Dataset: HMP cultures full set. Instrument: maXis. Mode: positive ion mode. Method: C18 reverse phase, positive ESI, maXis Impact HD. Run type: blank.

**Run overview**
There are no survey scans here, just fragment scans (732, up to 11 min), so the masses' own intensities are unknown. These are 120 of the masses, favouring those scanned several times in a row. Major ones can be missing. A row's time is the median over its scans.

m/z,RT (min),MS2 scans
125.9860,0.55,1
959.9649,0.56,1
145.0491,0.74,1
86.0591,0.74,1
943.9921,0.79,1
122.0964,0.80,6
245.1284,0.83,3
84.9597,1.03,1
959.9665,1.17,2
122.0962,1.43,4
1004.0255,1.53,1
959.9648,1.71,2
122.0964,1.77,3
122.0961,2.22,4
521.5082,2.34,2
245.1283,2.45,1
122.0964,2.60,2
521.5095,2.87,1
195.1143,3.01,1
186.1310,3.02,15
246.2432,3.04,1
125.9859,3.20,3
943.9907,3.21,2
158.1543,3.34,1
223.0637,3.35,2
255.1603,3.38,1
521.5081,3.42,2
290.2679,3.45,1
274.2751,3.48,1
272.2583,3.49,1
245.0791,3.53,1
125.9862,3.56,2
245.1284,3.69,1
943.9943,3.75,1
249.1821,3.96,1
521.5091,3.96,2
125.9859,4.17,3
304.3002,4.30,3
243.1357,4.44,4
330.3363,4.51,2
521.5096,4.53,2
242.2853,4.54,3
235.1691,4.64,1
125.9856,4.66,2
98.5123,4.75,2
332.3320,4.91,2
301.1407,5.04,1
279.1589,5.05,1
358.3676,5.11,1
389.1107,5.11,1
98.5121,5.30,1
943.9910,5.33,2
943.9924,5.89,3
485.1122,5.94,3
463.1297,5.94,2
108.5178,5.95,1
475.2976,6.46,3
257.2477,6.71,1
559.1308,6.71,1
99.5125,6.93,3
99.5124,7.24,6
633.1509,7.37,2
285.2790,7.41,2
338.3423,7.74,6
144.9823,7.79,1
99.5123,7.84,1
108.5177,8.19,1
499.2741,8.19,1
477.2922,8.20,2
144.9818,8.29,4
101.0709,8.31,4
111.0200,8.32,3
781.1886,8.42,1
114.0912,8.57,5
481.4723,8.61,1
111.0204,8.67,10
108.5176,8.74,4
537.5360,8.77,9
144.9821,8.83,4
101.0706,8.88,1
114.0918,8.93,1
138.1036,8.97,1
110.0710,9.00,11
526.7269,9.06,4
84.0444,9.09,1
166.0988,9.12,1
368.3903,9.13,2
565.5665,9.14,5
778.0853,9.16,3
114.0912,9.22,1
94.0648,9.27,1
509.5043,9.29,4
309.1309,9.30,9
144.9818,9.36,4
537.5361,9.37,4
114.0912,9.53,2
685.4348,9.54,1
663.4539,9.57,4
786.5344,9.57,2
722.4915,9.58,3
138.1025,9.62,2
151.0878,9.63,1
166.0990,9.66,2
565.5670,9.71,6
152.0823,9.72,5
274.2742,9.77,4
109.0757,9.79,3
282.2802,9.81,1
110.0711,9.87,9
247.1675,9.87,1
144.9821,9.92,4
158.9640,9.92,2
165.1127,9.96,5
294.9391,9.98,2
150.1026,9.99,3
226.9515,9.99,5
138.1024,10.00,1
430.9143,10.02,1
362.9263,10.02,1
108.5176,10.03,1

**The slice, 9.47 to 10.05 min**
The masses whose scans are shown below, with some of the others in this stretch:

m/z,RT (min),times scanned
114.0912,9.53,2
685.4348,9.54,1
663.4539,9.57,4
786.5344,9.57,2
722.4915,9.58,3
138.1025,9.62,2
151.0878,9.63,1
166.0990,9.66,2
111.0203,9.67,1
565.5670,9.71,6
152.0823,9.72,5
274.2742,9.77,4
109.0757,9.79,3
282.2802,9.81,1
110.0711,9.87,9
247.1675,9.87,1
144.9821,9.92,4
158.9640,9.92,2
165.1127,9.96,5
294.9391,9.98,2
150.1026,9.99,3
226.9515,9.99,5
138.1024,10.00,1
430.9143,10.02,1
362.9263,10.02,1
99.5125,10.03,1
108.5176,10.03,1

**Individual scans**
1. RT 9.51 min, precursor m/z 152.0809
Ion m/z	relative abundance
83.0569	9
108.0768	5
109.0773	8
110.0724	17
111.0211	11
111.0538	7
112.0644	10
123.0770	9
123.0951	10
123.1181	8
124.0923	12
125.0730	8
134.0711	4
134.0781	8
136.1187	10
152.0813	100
Ion formula probably C7H10N3O+. This scan alone may not settle the call.

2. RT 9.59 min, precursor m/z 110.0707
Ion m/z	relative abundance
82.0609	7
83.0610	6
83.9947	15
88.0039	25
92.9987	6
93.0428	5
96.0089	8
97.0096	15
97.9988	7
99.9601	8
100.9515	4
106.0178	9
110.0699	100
Ion formula C5H8N3+; adduct and structure open. This scan alone may not settle the call.

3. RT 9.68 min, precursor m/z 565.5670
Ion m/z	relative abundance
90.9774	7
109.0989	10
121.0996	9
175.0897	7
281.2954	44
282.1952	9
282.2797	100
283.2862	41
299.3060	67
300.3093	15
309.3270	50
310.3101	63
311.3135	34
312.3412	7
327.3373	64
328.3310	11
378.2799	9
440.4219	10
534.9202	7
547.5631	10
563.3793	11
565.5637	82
[M+H]+ of C36H72N2O2; a weak lead is N-[2-(hexadecanoylamino)ethyl]octadecanamide, CCCCCCCCCCCCCCCCCC(=O)NCCNC(=O)CCCCCCCCCCCCCCC or something close to it.
Peak formulas, by exact mass:
  565.5637 = precursor
  327.3373 = C20H43N2O+
  310.3101 = C20H40NO+
  309.3270 = C20H41N2+
  299.3060 = C18H39N2O+
  282.2797 = C18H36NO+
  281.2954 = C18H37N2+
  121.0996 = C9H13+

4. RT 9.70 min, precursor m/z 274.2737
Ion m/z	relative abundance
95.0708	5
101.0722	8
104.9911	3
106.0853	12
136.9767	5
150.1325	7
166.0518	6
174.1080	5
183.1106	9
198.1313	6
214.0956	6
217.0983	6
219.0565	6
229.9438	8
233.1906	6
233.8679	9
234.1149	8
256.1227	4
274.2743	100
Ion formula C16H36NO2+; adduct and structure open.

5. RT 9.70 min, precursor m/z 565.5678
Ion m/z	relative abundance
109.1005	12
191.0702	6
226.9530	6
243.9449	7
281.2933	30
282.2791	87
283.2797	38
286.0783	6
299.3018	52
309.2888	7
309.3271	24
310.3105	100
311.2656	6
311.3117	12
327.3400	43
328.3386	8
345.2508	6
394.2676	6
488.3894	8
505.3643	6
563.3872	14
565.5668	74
[M+H]+ of C36H72N2O2; probably N-[2-(hexadecanoylamino)ethyl]octadecanamide, CCCCCCCCCCCCCCCCCC(=O)NCCNC(=O)CCCCCCCCCCCCCCC or a near isomer. Class: Fatty Acyls. This scan alone may not settle the call.
Peak formulas, by exact mass:
  565.5668 = precursor
  310.3105 = C20H40NO+
  309.3271 = C20H41N2+
  309.2888 = C19H37N2O+
  282.2791 = C18H36NO+
  281.2933 = C18H37N2+
  109.1005 = C8H13+

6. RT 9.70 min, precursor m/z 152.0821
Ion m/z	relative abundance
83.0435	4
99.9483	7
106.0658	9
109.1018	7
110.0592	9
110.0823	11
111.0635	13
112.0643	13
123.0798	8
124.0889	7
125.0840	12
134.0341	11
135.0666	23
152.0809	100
Ion formula probably C7H10N3O+. This scan alone may not settle the call.

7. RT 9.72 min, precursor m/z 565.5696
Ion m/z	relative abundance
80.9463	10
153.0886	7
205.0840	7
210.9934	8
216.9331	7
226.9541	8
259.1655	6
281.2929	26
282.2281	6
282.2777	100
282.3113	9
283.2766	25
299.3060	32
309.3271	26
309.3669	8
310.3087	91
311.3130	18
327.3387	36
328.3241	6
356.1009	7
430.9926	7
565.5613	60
[M+H]+ of C36H72N2O2; a weak lead is N-[2-(hexadecanoylamino)ethyl]octadecanamide, CCCCCCCCCCCCCCCCCC(=O)NCCNC(=O)CCCCCCCCCCCCCCC or something close to it. This scan alone may not settle the call.
Peak formulas, by exact mass:
  565.5613 = precursor
  310.3087 = C20H40NO+
  309.3271 = C20H41N2+
  299.3060 = C18H39N2O+
  282.2777 = C18H36NO+
  281.2929 = C18H37N2+

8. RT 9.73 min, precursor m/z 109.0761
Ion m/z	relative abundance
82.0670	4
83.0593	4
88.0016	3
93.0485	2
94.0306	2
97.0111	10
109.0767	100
C6H9N2+; most likely C6H8N2 as [M+H]+. No structure assigned.

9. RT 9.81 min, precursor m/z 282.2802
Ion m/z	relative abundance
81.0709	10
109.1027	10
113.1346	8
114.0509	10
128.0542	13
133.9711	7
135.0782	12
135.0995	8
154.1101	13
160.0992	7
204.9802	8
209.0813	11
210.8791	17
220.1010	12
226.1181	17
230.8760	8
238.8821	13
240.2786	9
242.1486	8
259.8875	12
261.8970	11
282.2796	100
Ion formula probably C18H36NO+. This scan alone may not settle the call.

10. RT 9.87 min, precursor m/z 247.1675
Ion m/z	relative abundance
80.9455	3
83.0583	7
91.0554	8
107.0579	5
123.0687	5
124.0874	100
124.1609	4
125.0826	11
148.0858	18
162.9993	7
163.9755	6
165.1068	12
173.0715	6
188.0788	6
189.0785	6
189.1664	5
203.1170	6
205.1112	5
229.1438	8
Ion formula probably C12H19N6+.
Peak formulas, by exact mass:
  148.0858 = C8H10N3+
  125.0826 = C5H9N4+
  124.0874 = C6H10N3+

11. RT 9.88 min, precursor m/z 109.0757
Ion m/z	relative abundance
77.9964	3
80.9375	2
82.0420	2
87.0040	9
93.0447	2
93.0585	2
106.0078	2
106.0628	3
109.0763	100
Ion formula probably C6H9N2+.

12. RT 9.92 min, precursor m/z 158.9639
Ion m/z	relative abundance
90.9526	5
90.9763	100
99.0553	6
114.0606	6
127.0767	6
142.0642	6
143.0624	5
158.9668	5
Reads as salt cluster ion. This scan alone may not settle the call.

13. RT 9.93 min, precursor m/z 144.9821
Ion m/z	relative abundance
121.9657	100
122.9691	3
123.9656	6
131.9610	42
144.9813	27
Reads as inorganic or metal-containing ion.

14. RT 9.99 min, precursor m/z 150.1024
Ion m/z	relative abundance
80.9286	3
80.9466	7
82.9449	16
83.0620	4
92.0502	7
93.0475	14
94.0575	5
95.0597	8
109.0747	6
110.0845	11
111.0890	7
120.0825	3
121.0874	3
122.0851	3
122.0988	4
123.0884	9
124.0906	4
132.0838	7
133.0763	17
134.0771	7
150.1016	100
Ion formula probably C8H12N3+.

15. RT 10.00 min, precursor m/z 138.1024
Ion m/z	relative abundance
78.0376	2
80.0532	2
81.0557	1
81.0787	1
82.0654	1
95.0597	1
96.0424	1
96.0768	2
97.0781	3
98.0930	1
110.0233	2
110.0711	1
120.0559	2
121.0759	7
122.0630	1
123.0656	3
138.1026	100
Ion formula C7H12N3+; adduct and structure open.

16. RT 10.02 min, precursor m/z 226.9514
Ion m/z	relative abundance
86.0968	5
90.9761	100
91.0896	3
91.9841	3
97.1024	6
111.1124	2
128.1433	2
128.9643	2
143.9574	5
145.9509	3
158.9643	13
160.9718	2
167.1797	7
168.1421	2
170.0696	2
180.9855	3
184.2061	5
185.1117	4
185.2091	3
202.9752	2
Reads as salt cluster ion. This scan alone may not settle the call.

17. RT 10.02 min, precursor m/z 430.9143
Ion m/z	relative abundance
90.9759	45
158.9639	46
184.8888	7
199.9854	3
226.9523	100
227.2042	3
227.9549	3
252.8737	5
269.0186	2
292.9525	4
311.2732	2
Reads as salt cluster ion.

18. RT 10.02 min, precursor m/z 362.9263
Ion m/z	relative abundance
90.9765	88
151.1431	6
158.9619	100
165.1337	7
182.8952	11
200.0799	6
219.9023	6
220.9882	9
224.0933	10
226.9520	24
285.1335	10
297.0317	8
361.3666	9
Reads as salt cluster ion.

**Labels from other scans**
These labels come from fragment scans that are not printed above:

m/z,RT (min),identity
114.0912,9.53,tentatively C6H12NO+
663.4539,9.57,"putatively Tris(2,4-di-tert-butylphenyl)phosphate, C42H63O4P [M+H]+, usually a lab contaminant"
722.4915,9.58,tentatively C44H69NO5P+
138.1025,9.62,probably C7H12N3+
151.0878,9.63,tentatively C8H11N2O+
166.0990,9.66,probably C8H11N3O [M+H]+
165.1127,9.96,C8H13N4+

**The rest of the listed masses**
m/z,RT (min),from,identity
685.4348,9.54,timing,"probably [M+Na]+ of the molecule that gives 663.4539 (putatively Tris(2,4-di-tert-butylphenyl)phosphate), usually a lab contaminant"
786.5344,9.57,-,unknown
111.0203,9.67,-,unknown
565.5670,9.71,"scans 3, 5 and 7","likely N-[2-(hexadecanoylamino)ethyl]octadecanamide or an isomer, C36H72N2O2 [M+H]+, usually a lab contaminant"
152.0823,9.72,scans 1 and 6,tentatively C7H10N3O+
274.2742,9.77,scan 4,probably C16H36NO2+
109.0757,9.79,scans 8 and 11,probably C6H8N2 [M+H]+
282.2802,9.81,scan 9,tentatively C18H36NO+
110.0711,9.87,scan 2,probably C5H8N3+
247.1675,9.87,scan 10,tentatively C12H19N6+
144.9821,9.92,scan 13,probably an inorganic or metal-containing ion
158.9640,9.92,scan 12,probably a salt cluster ion
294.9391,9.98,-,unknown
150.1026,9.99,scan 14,tentatively C8H12N3+
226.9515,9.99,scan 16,probably a salt cluster ion
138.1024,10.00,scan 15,probably C7H12N3+
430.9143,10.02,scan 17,probably a salt cluster ion
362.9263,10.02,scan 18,probably a salt cluster ion
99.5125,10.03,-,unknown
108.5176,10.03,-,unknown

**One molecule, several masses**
- At 9.57 min, 2 masses probably come from one molecule, putatively Tris(2,4-di-tert-butylphenyl)phosphate (C42H63O4P), usually a lab contaminant: 663.4539 [M+H]+ and 685.4348 [M+Na]+.